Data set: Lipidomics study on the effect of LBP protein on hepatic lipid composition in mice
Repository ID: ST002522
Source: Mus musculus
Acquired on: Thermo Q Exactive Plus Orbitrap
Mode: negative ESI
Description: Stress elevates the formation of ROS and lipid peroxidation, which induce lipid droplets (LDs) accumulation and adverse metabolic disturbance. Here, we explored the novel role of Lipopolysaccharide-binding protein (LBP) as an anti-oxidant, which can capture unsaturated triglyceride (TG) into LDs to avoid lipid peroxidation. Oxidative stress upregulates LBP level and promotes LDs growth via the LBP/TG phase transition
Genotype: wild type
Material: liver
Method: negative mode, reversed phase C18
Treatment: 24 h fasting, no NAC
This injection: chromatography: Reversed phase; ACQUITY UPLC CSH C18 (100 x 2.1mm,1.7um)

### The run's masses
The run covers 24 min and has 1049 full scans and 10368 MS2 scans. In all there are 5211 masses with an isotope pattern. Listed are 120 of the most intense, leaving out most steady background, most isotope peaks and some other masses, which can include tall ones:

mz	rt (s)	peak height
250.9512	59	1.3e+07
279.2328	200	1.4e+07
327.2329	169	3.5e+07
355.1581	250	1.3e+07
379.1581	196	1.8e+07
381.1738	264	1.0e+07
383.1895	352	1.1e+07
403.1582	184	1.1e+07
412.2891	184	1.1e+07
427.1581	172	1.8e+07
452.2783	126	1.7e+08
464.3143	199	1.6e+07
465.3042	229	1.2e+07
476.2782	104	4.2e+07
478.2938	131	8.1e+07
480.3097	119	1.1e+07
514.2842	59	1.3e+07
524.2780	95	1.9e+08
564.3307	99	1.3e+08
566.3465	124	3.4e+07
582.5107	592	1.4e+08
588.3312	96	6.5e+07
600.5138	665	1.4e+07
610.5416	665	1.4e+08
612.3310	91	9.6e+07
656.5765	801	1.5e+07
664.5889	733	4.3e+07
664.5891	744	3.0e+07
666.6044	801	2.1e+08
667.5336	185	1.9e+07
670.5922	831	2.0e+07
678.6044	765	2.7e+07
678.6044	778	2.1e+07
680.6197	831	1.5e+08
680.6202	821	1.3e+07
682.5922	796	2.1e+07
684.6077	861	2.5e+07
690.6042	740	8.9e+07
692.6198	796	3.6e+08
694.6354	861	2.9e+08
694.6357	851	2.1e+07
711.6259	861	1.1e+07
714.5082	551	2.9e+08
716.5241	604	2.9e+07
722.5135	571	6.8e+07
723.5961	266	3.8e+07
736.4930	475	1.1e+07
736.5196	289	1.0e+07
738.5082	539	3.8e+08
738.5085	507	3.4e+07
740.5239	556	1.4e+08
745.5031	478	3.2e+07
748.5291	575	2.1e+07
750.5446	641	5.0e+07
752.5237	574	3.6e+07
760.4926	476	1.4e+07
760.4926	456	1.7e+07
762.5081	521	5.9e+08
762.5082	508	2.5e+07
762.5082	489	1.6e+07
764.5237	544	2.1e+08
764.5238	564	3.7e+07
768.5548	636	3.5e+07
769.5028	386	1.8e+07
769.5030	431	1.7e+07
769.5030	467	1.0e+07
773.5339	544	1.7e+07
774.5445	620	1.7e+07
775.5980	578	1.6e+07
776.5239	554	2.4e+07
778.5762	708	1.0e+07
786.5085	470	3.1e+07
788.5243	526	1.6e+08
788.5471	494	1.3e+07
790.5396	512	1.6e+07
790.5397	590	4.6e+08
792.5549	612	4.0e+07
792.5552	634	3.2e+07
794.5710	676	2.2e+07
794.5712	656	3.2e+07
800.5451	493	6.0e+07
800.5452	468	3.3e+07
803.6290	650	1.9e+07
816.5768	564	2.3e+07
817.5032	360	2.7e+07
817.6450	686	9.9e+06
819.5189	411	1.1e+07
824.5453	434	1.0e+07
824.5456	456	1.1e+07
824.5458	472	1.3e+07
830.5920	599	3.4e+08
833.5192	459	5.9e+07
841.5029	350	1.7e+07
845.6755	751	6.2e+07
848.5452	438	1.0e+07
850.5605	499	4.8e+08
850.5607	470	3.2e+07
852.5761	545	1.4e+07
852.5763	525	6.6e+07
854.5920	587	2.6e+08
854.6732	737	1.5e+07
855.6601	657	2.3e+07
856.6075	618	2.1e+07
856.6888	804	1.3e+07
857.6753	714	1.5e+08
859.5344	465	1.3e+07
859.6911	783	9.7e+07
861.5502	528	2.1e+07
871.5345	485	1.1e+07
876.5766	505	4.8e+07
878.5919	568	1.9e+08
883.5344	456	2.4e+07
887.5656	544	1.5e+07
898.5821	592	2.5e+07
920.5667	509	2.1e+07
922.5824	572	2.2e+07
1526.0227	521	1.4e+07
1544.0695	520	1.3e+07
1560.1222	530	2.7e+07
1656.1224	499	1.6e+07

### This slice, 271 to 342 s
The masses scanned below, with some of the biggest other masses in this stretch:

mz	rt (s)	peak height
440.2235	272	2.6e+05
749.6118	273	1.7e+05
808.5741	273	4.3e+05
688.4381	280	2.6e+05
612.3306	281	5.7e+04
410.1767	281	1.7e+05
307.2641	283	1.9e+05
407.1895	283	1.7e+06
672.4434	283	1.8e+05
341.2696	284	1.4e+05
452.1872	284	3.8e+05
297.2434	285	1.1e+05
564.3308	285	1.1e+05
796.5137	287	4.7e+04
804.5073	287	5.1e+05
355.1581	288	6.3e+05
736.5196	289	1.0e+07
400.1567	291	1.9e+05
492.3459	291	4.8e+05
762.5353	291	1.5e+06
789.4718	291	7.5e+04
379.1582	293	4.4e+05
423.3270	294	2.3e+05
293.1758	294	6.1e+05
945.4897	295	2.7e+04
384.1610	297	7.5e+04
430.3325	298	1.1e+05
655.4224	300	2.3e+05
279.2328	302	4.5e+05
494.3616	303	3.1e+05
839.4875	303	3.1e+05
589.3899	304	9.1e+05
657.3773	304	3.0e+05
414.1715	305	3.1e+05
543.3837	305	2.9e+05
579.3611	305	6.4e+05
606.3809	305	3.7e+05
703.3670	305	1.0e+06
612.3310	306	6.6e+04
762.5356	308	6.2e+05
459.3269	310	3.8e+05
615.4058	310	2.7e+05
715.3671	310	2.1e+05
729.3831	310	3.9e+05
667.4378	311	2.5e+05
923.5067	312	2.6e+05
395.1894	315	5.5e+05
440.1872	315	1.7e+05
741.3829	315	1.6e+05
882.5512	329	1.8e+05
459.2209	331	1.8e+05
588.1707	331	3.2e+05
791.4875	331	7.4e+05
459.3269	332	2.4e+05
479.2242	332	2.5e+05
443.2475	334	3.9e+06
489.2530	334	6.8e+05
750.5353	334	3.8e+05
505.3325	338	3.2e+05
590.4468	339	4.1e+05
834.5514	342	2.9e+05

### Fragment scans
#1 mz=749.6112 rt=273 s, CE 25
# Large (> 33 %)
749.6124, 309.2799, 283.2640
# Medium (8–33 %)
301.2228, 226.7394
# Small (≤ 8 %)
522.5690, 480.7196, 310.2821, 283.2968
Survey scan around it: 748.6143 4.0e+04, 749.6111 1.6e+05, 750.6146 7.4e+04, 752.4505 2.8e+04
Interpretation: Candidate ion formulas, none certain: C49H81O5-, score 0.13.

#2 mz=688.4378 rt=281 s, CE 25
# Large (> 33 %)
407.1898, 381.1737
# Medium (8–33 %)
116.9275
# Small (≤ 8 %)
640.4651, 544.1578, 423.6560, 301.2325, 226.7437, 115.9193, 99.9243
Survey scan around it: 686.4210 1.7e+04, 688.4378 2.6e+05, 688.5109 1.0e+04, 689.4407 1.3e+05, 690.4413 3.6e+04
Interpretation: Candidate ion formulas, none certain: C46H58NO4-, score 0.73. If right, neutral C46H59NO4, [M-H]-.

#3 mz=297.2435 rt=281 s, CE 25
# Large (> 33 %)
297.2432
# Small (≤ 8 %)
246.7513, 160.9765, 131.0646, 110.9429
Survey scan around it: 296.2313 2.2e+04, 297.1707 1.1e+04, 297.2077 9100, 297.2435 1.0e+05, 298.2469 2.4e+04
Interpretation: Ion formula probably C18H33O3-.

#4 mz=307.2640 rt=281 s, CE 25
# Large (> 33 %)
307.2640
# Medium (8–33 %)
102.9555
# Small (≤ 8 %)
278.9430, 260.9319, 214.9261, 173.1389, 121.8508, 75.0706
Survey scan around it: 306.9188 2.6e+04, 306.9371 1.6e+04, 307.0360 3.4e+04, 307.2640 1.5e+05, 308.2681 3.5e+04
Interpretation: Ion formula probably C20H35O2-. A better scan would help confirm this.

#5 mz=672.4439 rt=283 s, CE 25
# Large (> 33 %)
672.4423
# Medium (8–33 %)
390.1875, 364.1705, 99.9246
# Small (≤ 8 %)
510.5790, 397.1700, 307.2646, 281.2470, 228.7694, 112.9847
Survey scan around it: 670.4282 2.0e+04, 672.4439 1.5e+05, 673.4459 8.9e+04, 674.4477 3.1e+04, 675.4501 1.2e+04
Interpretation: Candidate ion formulas, none certain: C34H62N3O10-, score 0.42.

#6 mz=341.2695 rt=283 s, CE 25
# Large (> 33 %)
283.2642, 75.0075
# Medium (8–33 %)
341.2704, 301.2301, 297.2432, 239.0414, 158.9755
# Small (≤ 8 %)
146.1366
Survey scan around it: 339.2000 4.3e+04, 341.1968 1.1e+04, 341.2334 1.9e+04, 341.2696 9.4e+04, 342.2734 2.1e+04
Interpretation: Ion formula C20H37O4-; adduct and structure open. A better scan would help confirm this.

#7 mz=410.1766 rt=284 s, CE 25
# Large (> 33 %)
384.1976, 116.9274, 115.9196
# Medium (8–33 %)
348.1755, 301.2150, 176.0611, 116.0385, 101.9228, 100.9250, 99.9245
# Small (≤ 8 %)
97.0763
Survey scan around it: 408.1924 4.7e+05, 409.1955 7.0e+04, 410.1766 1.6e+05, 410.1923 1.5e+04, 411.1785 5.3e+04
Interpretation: Likely iron adduct ion: FeC17H37NO4Cl-. Estimated probability 0.70.

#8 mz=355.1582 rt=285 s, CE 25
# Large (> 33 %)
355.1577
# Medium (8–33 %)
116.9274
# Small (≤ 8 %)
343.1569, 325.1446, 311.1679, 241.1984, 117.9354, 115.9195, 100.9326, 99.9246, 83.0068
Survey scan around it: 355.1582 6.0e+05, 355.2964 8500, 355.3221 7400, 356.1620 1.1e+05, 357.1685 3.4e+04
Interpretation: Likely iron adduct ion: FeC17H31O4-. Estimated probability 0.54.

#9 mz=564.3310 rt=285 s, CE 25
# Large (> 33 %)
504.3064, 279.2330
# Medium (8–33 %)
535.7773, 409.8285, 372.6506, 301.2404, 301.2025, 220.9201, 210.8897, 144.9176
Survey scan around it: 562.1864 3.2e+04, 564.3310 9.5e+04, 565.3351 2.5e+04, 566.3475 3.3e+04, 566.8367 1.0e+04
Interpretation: Level 3: LPC 18:2 | C26H50NO7P | [M+HCOO]-. The chain is known only by its carbons and double bonds.
Peak formulas, by exact mass: m/z 279.2330 C18H31O2- | m/z 301.2025 C16H29O5- | m/z 301.2404 C20H31NO-•

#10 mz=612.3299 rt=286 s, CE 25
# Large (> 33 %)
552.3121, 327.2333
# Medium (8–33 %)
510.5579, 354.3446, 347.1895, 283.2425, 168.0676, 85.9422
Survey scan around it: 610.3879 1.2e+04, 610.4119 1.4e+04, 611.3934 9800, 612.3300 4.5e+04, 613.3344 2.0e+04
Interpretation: Lipid: LPC 22:6 (C30H50NO7P, [M+HCOO]-).
Peak formulas, by exact mass: m/z 283.2425 C21H31- | m/z 327.2333 C22H31O2-

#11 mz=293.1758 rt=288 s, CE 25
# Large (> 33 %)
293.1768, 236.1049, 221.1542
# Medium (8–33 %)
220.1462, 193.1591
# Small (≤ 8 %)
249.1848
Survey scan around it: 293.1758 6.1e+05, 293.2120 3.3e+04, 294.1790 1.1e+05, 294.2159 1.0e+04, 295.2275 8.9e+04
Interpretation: Ion formula C17H25O4-; adduct and structure open. Estimated probability 1.00.
Peak formulas, by exact mass: m/z 193.1591 C13H21O- | m/z 220.1462 C14H20O2-• | m/z 221.1542 C14H21O2- | m/z 236.1049 C13H16O4-• | m/z 293.1768 C17H25O4- (precursor)

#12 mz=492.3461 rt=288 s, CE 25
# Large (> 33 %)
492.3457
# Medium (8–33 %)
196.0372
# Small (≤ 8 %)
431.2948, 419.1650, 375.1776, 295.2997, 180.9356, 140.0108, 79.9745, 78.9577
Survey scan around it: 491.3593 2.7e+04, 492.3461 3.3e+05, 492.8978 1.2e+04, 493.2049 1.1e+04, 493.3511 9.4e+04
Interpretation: Ion formula C25H51NO6P-; adduct and structure open. Estimated probability 0.98. Class: Glycerophospholipids.
Peak formulas, by exact mass: m/z 140.0108 C2H7NO4P- | m/z 196.0372 C5H11NO5P- | m/z 295.2997 C20H39O- | m/z 492.3457 C25H51NO6P- (precursor)

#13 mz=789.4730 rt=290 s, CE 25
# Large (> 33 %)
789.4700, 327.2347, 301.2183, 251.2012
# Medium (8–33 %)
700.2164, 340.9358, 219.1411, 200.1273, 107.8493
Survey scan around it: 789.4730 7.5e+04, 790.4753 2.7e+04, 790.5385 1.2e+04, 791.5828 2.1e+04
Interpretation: Ion formula C44H70O10P-; adduct and structure open. A better scan would help confirm this.

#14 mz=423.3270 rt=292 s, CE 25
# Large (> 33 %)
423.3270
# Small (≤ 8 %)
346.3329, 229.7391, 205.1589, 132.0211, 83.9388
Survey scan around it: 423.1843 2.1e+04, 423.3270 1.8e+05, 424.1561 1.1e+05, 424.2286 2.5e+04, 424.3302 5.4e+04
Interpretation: Likely formula C29H44O2 ([M-H]-, ion C29H43O2-).

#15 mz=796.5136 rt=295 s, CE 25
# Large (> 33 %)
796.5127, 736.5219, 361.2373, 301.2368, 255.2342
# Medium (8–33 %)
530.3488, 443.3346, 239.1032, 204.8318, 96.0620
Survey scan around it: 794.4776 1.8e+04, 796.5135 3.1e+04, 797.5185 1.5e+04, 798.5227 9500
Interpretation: Tentatively the lipid PS 37:4 (C43H76NO10P, [M-H]-).

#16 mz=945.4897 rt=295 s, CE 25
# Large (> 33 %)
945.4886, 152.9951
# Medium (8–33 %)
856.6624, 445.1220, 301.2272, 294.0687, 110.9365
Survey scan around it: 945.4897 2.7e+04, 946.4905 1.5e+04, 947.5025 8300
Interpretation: Likely DLCL 36:4, CCCCCC=CC=CCCCCCCCCC(=O)OCC(O)COP(=O)(O)OCC(O)COP(=O)(O)OCC(O)COC(=O)CCCCCCCCC=CC=CCCCCC or a close isomer (C45H82O15P2, [M+Na-2H]-). Estimated probability 0.88. Class: Glycerophospholipids. This ion alone may not settle the call.

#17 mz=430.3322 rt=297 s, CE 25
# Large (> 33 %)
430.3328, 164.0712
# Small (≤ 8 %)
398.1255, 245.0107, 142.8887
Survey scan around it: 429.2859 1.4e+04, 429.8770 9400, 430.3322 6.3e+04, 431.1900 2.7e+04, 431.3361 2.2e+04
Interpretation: Ion formula probably C27H44NO3-. A better scan would help confirm this. Estimated probability 0.86.
Peak formulas, by exact mass: m/z 164.0712 C9H10NO2- | m/z 430.3328 C27H44NO3- (precursor)
Possible structures for C27H45NO3 [M-H]- (probability): 30% N-Stearoyl phenylalanine, CCCCCCCCCCCCCCCCCC(=O)NC(Cc1ccccc1)C(=O)O | 70% not listed

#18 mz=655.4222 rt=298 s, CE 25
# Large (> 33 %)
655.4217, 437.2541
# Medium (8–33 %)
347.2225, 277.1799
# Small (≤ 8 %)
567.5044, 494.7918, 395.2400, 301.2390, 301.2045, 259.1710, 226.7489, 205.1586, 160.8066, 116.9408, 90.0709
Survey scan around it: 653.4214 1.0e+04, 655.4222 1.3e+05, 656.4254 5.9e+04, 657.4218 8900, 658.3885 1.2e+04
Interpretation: Tentatively CC(C)(C)c1cc(CCC(=O)OCC(CO)(CO)COC(=O)CCc2cc(C(C)(C)C)c(O)c(C(C)(C)C)c2)cc(C(C)(C)C)c1O or a related isomer (C39H60O8, [M-H]-). Estimated probability 0.52. Class: Benzene and substituted derivatives.
Peak formulas, by exact mass: m/z 205.1586 C14H21O- | m/z 259.1710 C17H23O2- | m/z 277.1799 C17H25O3- | m/z 301.2390 C17H33O4- | m/z 347.2225 C21H31O4- | m/z 437.2541 C24H37O7- | m/z 655.4217 C39H59O8- (precursor)
Possible structures for C39H60O8 [M-H]- (probability): 37% CC(C)(C)c1cc(CCC(=O)OCC(CO)(CO)COC(=O)CCc2cc(C(C)(C)C)c(O)c(C(C)(C)C)c2)cc(C(C)(C)C)c1O | 63% not listed

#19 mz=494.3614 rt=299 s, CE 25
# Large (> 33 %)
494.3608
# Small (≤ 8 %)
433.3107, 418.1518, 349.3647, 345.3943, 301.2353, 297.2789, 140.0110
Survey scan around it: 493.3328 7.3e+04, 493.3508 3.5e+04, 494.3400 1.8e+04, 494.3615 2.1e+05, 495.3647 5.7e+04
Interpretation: Ion formula probably C25H53NO6P-. A better scan would help confirm this.

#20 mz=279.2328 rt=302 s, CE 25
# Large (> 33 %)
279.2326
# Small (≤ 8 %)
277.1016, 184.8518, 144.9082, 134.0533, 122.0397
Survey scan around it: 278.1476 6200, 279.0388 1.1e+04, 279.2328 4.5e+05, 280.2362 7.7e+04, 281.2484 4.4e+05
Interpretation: Ion formula probably C18H31O2-. This ion alone may not settle the call.

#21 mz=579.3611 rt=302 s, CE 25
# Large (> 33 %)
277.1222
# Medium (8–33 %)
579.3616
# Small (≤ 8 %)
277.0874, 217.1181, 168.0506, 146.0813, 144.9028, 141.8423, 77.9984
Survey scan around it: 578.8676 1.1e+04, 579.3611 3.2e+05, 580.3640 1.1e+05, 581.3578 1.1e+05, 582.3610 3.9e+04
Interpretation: Likely formula C29H56N2O5S ([M+Cl]-, ion C29H56ClN2O5S-). Estimated probability 0.87.
Peak formulas, by exact mass: m/z 146.0813 C6H12NO3- | m/z 579.3616 C29H56ClN2O5S- (precursor)
Possible structures for C29H56N2O5S [M+Cl]- (probability): 22% CCCCCCCCCCCCCCCCCC(=O)SCCNC(=O)CCNC(=O)C(O)C(C)(C)CO (in silico) | 78% not listed

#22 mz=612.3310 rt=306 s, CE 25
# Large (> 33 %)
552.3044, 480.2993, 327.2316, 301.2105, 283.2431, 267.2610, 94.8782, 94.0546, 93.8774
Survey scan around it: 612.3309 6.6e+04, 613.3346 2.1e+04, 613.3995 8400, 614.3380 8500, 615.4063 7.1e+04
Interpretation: Ion formula probably C31H51NO9P-. A better scan would help confirm this.

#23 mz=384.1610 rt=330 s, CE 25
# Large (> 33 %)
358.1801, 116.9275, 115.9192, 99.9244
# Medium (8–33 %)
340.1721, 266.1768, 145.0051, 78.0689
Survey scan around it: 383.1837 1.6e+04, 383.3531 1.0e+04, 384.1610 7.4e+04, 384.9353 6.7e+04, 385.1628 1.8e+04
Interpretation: Likely iron adduct ion: FeC18H32O5-. Estimated probability 0.64.

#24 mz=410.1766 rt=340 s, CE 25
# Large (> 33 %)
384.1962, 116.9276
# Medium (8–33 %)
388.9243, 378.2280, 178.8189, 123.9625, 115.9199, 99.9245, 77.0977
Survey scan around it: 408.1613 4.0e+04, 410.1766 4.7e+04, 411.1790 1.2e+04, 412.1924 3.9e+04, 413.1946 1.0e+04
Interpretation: Likely iron adduct ion: FeC17H37NO4Cl-. Estimated probability 0.70.

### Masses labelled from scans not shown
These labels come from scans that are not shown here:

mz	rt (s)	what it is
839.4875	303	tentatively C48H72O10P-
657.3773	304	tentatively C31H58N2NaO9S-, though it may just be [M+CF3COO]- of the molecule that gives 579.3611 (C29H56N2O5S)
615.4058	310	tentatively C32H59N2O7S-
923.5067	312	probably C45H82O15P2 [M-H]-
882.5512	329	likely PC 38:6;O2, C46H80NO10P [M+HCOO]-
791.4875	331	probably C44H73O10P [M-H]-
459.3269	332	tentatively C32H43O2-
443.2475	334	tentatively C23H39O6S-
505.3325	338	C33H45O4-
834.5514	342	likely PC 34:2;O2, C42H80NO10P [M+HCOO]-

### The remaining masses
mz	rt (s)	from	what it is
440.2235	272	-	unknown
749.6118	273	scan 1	unknown
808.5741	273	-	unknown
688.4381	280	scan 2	unknown
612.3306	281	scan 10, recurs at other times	LPC 22:6, C30H50NO7P [M+HCOO]- (perhaps background, or a peak's tail)
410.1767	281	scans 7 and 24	probably an iron adduct ion
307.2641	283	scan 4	tentatively C20H35O2-
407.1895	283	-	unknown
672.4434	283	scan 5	unknown
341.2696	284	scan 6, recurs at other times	probably C20H37O4- (perhaps background, or a peak's tail)
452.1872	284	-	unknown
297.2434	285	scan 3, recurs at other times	tentatively C18H33O3- (perhaps background, or a peak's tail)
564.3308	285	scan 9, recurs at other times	LPC 18:2, C26H50NO7P [M+HCOO]- (perhaps background, or a peak's tail)
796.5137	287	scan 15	tentatively PS 37:4, C43H76NO10P [M-H]-
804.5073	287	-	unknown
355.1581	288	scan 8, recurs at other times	probably an iron adduct ion (perhaps background, or a peak's tail)
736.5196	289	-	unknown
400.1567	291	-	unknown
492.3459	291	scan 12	C25H51NO6P-
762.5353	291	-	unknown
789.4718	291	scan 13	probably C44H70O10P-
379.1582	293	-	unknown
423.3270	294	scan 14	probably C29H44O2 [M-H]-
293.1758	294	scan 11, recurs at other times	C17H25O4- (perhaps background, or a peak's tail)
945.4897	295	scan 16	likely DLCL 36:4 or an isomer, C45H82O15P2 [M+Na-2H]-
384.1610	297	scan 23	probably an iron adduct ion
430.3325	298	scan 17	tentatively C27H44NO3-
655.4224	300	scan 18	tentatively CC(C)(C)c1cc(CCC(=O)OCC(CO)(CO)COC(=O)CCc2cc(C(C)(C)C)c(O)c(C(C)(C)C)c2)cc(C(C)(C)C)c1O or an isomer, C39H60O8 [M-H]-, usually a lab contaminant
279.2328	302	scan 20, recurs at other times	tentatively C18H31O2- (perhaps background, or a peak's tail)
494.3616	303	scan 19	tentatively C25H53NO6P-
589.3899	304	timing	probably [M+HCOO]- of the molecule that gives 579.3611 (C29H56N2O5S)
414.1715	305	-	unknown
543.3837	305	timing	probably [M-H]- of the molecule that gives 579.3611 (C29H56N2O5S)
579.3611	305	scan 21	probably C29H56N2O5S [M+Cl]-
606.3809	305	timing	probably [M+NO3]- of the molecule that gives 579.3611 (C29H56N2O5S)
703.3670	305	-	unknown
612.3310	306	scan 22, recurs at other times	tentatively C31H51NO9P- (perhaps background, or a peak's tail)
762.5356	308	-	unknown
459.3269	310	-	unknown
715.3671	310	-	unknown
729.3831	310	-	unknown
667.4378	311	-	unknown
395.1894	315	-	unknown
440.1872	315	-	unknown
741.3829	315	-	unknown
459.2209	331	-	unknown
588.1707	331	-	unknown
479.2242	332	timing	probably [M+Cl]- of the molecule that gives 443.2475 (tentatively C23H40O6S)
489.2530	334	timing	probably [M+HCOO]- of the molecule that gives 443.2475 (tentatively C23H40O6S)
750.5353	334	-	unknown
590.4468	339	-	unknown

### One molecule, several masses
- At 305 s, 4 masses probably come from one molecule, C29H56N2O5S: 579.3611 [M+Cl]-, 543.3837 [M-H]-, 589.3899 [M+HCOO]- and 606.3809 [M+NO3]-.
- At 334 s, 3 masses probably come from one molecule, C23H40O6S: 443.2475 [M-H]-, 489.2530 [M+HCOO]- and 479.2242 [M+Cl]-.